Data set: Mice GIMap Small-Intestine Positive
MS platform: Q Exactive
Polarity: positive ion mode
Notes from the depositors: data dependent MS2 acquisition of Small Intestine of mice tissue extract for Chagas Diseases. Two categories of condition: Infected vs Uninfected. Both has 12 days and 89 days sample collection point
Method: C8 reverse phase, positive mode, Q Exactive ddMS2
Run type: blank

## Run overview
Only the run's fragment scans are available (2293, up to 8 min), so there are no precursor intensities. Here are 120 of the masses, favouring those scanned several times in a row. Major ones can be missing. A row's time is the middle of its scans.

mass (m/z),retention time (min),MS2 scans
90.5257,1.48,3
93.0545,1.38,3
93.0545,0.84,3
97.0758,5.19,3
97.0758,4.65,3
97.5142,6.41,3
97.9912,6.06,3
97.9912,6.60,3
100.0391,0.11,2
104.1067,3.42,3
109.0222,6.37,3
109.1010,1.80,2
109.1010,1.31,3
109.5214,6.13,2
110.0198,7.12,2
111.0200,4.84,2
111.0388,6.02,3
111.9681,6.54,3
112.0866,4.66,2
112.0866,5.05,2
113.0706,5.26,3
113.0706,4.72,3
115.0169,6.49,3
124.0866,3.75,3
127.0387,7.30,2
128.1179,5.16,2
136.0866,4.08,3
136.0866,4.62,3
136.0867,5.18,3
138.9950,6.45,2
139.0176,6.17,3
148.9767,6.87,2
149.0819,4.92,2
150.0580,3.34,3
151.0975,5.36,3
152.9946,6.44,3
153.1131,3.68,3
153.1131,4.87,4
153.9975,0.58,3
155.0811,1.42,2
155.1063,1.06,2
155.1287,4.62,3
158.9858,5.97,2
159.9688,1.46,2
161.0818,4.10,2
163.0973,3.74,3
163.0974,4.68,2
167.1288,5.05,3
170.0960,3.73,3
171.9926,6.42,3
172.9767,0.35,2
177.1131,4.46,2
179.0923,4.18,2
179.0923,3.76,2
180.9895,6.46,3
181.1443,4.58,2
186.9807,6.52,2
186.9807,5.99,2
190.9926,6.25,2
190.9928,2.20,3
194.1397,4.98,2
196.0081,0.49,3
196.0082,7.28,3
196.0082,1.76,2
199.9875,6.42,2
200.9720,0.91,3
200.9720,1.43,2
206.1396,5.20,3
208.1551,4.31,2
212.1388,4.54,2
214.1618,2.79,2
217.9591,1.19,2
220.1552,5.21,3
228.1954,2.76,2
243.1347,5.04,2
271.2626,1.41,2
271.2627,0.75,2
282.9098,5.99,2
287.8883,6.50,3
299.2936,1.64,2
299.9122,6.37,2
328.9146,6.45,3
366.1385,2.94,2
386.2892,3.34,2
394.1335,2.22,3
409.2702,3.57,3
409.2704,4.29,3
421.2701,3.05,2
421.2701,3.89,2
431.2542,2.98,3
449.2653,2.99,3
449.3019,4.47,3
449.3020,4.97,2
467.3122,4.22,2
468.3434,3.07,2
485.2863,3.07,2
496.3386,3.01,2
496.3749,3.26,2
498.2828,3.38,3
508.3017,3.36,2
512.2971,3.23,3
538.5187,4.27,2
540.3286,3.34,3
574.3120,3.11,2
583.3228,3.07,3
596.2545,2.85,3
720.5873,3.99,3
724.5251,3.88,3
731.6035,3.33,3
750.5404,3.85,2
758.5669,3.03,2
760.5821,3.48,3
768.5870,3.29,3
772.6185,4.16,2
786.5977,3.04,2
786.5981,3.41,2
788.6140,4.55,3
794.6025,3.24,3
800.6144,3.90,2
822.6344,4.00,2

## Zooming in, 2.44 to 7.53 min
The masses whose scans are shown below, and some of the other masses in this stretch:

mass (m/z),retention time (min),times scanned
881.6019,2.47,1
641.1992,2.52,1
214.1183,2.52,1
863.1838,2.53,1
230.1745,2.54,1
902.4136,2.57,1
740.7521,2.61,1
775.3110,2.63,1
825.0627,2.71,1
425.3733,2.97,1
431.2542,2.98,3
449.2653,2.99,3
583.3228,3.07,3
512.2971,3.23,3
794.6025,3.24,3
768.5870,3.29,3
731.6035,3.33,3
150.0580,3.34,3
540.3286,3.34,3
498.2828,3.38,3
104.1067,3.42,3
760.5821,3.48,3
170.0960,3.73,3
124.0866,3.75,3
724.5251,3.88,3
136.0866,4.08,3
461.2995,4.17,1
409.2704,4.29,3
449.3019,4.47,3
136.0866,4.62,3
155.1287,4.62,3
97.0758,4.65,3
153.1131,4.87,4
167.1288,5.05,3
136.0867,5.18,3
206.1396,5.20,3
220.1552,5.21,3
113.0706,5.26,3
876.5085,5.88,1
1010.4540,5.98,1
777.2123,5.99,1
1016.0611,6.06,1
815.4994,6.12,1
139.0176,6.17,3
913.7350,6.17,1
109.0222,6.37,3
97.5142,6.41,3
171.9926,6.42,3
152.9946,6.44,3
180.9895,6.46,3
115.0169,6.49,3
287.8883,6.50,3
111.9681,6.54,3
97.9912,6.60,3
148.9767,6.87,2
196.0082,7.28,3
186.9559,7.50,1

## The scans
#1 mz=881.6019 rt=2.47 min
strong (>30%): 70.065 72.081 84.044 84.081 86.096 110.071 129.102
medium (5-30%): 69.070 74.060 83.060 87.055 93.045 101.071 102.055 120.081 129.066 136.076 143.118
Ion formula probably C46H86N2NaO12+. Another ion of the same compound would help confirm this.
Assigned peaks:
- 143.118 C7H15N2O+
- 136.076 C8H10NO+
- 129.102 C6H13N2O+
- 129.066 C5H9N2O2+
- 120.081 C8H10N+
- 102.055 C4H8NO2+
- 101.071 C4H9N2O+
- 93.045 C5H5N2+
- 87.055 C3H7N2O+
- 86.096 C5H12N+
- 84.081 C5H10N+
- 84.044 C4H6NO+
- 83.060 C4H7N2+
- 74.060 C3H8NO+
- 72.081 C4H10N+
- 70.065 C4H8N+
- 69.070 C5H9+

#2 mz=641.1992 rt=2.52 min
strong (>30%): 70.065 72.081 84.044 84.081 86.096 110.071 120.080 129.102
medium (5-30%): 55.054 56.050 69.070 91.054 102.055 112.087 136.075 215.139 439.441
Small ions: 129.102 C6H13N2O+, 120.080 C8H10N+, 112.087 C5H10N3+, 110.071 C5H8N3+, 102.055 C4H8NO2+, 91.054 C7H7+, 86.096 C5H12N+, 84.081 C5H10N+, 84.044 C4H6NO+, 72.081 C4H10N+, 70.065 C4H8N+, 69.070 C5H9+, 56.050 C3H6N+, 55.054 C4H7+.

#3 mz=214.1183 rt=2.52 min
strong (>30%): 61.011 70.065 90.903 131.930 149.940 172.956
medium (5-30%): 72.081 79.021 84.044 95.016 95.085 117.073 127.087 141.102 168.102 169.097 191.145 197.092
Ion formula probably C9H16N3O3+. The call may need more than this one scan. Much of the strong signal is not assigned to this ion.

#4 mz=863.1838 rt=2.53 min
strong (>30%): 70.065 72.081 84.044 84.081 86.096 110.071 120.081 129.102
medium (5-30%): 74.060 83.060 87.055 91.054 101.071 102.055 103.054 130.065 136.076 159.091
Small ions: 159.091 C10H11N2+, 136.076 C8H10NO+, 130.065 C9H8N+, 129.102 C6H13N2O+, 120.081 C8H10N+, 110.071 C5H8N3+, 103.054 C8H7+, 102.055 C4H8NO2+, 101.071 C4H9N2O+, 91.054 C7H7+, 87.055 C3H7N2O+, 86.096 C5H12N+, 84.081 C5H10N+, 84.044 C4H6NO+, 83.060 C4H7N2+, 74.060 C3H8NO+, 72.081 C4H10N+, 70.065 C4H8N+.

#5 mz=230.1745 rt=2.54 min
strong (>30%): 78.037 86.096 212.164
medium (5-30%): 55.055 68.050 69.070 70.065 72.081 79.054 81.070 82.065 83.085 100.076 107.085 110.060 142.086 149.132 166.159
C12H24NO3+; most likely C12H23NO3 as [M+H]+. No structure assigned.
Assigned peaks:
- 212.164 C12H22NO2+ loss of H2O
- 166.159 C11H20N+ loss of CH2O2 + H2O
- 149.132 C11H17+
- 142.086 C7H12NO2+ loss of C5H12O
- 110.060 C6H8NO+
- 107.085 C8H11+
- 100.076 C5H10NO+
- 86.096 C5H12N+
- 83.085 C6H11+
- 82.065 C5H8N+
- 81.070 C6H9+
- 79.054 C6H7+
- 72.081 C4H10N+
- 70.065 C4H8N+
- 69.070 C5H9+
- 68.050 C4H6N+
- 55.055 C4H7+
Possible structures for C12H23NO3 [M+H]+ (probability):
- CCCCCCCC(=O)C(N)CCC(=O)O (in silico): 6%
- CCCCCC(O)C=CCNC(C)C(=O)O: 6%
- none of these: 88%

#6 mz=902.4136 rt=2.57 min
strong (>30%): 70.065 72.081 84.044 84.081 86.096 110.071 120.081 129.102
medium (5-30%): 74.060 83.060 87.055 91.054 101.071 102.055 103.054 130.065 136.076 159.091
Small ions: 159.091 C10H11N2+, 136.076 C8H10NO+, 130.065 C9H8N+, 129.102 C6H13N2O+, 120.081 C8H10N+, 110.071 C5H8N3+, 103.054 C8H7+, 102.055 C4H8NO2+, 101.071 C4H9N2O+, 91.054 C7H7+, 87.055 C3H7N2O+, 86.096 C5H12N+, 84.081 C5H10N+, 84.044 C4H6NO+, 83.060 C4H7N2+, 74.060 C3H8NO+, 72.081 C4H10N+, 70.065 C4H8N+.

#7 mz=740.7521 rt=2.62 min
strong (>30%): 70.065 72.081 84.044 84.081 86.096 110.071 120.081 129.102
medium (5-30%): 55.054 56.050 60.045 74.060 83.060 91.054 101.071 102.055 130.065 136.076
Small ions: 136.076 C8H10NO+, 130.065 C9H8N+, 129.102 C6H13N2O+, 120.081 C8H10N+, 110.071 C5H8N3+, 102.055 C4H8NO2+, 101.071 C4H9N2O+, 91.054 C7H7+, 86.096 C5H12N+, 84.081 C5H10N+, 84.044 C4H6NO+, 83.060 C4H7N2+, 74.060 C3H8NO+, 72.081 C4H10N+, 70.065 C4H8N+, 60.045 C2H6NO+, 56.050 C3H6N+, 55.054 C4H7+.

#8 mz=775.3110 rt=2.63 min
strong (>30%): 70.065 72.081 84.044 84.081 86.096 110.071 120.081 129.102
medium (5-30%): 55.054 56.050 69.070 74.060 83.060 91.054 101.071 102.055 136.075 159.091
Small ions: 159.091 C10H11N2+, 136.075 C8H10NO+, 129.102 C6H13N2O+, 120.081 C8H10N+, 110.071 C5H8N3+, 102.055 C4H8NO2+, 101.071 C4H9N2O+, 91.054 C7H7+, 86.096 C5H12N+, 84.081 C5H10N+, 84.044 C4H6NO+, 83.060 C4H7N2+, 74.060 C3H8NO+, 72.081 C4H10N+, 70.065 C4H8N+, 69.070 C5H9+, 56.050 C3H6N+, 55.054 C4H7+.

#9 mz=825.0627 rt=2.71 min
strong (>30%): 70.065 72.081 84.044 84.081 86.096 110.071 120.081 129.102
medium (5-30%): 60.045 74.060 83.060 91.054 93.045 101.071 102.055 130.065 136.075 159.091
Small ions: 159.091 C10H11N2+, 136.075 C8H10NO+, 130.065 C9H8N+, 129.102 C6H13N2O+, 120.081 C8H10N+, 110.071 C5H8N3+, 102.055 C4H8NO2+, 101.071 C4H9N2O+, 93.045 C5H5N2+, 91.054 C7H7+, 86.096 C5H12N+, 84.081 C5H10N+, 84.044 C4H6NO+, 83.060 C4H7N2+, 74.060 C3H8NO+, 72.081 C4H10N+, 70.065 C4H8N+, 60.045 C2H6NO+.

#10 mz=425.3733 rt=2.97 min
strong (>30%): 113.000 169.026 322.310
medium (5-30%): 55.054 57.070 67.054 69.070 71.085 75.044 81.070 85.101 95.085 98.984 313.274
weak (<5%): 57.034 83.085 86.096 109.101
Likely CCCCCCCCC=CCCCCCCCC(=O)NCCC[N+](C)(C)CC(=O)[O-] or a close isomer (C25H48N2O3, [M+H]+).
Assigned peaks:
- 322.310 C21H40NO+
- 313.274 C19H37O3+
- 95.085 C7H11+
- 85.101 C6H13+
- 83.085 C6H11+
- 81.070 C6H9+
- 75.044 C3H7O2+
- 71.085 C5H11+
- 69.070 C5H9+
- 67.054 C5H7+
- 57.070 C4H9+
- 57.034 C3H5O+
- 55.054 C4H7+

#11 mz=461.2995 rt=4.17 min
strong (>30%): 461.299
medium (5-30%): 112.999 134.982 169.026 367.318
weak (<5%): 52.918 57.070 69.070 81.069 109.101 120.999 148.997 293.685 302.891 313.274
Tentatively mLPA(O-18:0), CCCCCCCCCCCCCCCCCCOCC(O)COP(=O)(O)OC or a related isomer (C22H47O6P, [M+Na]+). Another ion of the same compound would help confirm this.
Assigned peaks:
- 461.299 C22H47NaO6P+ precursor
- 367.318 C21H44NaO3+ loss of CH3O3P
- 313.274 C19H37O3+
- 148.997 C2H7NaO4P+
- 134.982 CH5NaO4P+
- 109.101 C8H13+
- 81.069 C6H9+
- 69.070 C5H9+
- 57.070 C4H9+

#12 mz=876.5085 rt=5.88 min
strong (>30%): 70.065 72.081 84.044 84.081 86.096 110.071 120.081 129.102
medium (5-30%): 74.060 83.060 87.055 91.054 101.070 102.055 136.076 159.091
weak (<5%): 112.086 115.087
Small ions: 159.091 C10H11N2+, 136.076 C8H10NO+, 129.102 C6H13N2O+, 120.081 C8H10N+, 110.071 C5H8N3+, 102.055 C4H8NO2+, 101.070 C4H9N2O+, 91.054 C7H7+, 87.055 C3H7N2O+, 86.096 C5H12N+, 84.081 C5H10N+, 84.044 C4H6NO+, 83.060 C4H7N2+, 74.060 C3H8NO+, 72.081 C4H10N+, 70.065 C4H8N+.

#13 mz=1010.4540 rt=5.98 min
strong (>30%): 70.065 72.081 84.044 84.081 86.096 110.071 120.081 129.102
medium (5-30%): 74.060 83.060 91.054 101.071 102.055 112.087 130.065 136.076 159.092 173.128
Small ions: 173.128 C8H17N2O2+, 159.092 C10H11N2+, 136.076 C8H10NO+, 130.065 C9H8N+, 129.102 C6H13N2O+, 120.081 C8H10N+, 112.087 C5H10N3+, 110.071 C5H8N3+, 102.055 C4H8NO2+, 101.071 C4H9N2O+, 91.054 C7H7+, 86.096 C5H12N+, 84.081 C5H10N+, 84.044 C4H6NO+, 83.060 C4H7N2+, 74.060 C3H8NO+, 72.081 C4H10N+, 70.065 C4H8N+.

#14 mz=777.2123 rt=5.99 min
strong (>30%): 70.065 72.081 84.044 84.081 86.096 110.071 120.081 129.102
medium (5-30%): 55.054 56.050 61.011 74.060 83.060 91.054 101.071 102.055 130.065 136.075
Small ions: 136.075 C8H10NO+, 130.065 C9H8N+, 129.102 C6H13N2O+, 120.081 C8H10N+, 110.071 C5H8N3+, 102.055 C4H8NO2+, 101.071 C4H9N2O+, 91.054 C7H7+, 86.096 C5H12N+, 84.081 C5H10N+, 84.044 C4H6NO+, 83.060 C4H7N2+, 74.060 C3H8NO+, 72.081 C4H10N+, 70.065 C4H8N+, 56.050 C3H6N+, 55.054 C4H7+.

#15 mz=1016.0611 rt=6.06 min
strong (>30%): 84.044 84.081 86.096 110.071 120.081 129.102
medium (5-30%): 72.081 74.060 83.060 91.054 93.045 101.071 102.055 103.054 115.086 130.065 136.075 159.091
Small ions: 159.091 C10H11N2+, 136.075 C8H10NO+, 130.065 C9H8N+, 129.102 C6H13N2O+, 120.081 C8H10N+, 115.086 C5H11N2O+, 110.071 C5H8N3+, 103.054 C8H7+, 102.055 C4H8NO2+, 101.071 C4H9N2O+, 93.045 C5H5N2+, 91.054 C7H7+, 86.096 C5H12N+, 84.081 C5H10N+, 84.044 C4H6NO+, 83.060 C4H7N2+, 74.060 C3H8NO+, 72.081 C4H10N+.

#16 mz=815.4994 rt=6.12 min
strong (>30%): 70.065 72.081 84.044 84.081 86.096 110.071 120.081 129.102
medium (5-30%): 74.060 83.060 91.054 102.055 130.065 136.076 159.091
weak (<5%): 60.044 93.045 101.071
Small ions: 159.091 C10H11N2+, 136.076 C8H10NO+, 130.065 C9H8N+, 129.102 C6H13N2O+, 120.081 C8H10N+, 110.071 C5H8N3+, 102.055 C4H8NO2+, 91.054 C7H7+, 86.096 C5H12N+, 84.081 C5H10N+, 84.044 C4H6NO+, 83.060 C4H7N2+, 74.060 C3H8NO+, 72.081 C4H10N+, 70.065 C4H8N+.

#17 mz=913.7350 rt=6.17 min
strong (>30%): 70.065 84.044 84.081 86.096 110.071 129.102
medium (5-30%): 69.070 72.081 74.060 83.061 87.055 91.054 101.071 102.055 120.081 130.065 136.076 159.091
Small ions: 159.091 C10H11N2+, 136.076 C8H10NO+, 130.065 C9H8N+, 129.102 C6H13N2O+, 120.081 C8H10N+, 110.071 C5H8N3+, 102.055 C4H8NO2+, 101.071 C4H9N2O+, 91.054 C7H7+, 87.055 C3H7N2O+, 86.096 C5H12N+, 84.081 C5H10N+, 84.044 C4H6NO+, 83.061 C4H7N2+, 74.060 C3H8NO+, 72.081 C4H10N+, 70.065 C4H8N+, 69.070 C5H9+.

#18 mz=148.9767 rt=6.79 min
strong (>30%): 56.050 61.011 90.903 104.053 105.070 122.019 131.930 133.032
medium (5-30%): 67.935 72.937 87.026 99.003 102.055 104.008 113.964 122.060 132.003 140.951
Not annotated.

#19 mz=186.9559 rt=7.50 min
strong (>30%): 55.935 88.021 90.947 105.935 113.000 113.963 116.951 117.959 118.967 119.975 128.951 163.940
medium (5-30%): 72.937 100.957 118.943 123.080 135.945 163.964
Reads as inorganic or metal-containing ion.

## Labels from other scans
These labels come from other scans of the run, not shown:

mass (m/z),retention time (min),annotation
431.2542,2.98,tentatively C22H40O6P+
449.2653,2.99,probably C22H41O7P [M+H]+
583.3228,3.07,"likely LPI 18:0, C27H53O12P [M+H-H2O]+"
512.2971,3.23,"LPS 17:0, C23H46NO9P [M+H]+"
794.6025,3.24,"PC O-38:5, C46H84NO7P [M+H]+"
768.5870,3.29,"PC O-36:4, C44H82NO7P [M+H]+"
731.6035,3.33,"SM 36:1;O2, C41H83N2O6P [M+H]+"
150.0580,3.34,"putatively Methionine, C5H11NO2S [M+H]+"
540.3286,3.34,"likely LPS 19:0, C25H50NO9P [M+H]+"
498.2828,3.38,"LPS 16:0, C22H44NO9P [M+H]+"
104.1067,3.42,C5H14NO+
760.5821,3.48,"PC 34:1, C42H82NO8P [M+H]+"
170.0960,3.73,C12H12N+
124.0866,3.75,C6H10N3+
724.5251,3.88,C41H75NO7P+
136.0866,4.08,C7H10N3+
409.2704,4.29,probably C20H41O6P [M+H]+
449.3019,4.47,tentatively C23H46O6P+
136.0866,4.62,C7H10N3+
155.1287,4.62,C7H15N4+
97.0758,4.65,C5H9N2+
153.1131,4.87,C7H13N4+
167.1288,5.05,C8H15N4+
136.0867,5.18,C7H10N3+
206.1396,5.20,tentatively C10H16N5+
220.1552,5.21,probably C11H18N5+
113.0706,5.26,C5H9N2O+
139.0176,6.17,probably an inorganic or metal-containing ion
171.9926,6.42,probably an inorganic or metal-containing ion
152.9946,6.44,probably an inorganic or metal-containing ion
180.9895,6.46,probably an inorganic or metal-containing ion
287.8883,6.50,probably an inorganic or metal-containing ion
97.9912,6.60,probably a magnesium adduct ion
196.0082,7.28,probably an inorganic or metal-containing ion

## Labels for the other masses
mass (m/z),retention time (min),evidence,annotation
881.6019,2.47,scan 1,tentatively C46H86N2NaO12+
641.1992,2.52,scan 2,no label
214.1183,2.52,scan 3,tentatively C9H16N3O3+ (the spectrum may be mixed)
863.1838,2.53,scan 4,no label
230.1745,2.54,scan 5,probably C12H23NO3 [M+H]+
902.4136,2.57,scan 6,no label
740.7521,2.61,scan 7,no label
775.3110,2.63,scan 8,no label
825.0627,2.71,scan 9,no label
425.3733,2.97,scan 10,"likely CCCCCCCCC=CCCCCCCCC(=O)NCCC[N+](C)(C)CC(=O)[O-] or an isomer, C25H48N2O3 [M+H]+, usually a lab contaminant"
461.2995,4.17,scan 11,"tentatively mLPA(O-18:0) or an isomer, C22H47O6P [M+Na]+"
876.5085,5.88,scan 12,no label
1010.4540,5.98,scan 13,no label
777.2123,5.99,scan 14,no label
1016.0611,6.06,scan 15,no label
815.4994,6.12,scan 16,no label
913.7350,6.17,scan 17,no label
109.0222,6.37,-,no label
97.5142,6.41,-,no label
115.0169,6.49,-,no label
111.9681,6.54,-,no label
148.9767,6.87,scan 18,no label
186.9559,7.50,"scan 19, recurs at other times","probably an inorganic or metal-containing ion (perhaps background, or a peak's tail)"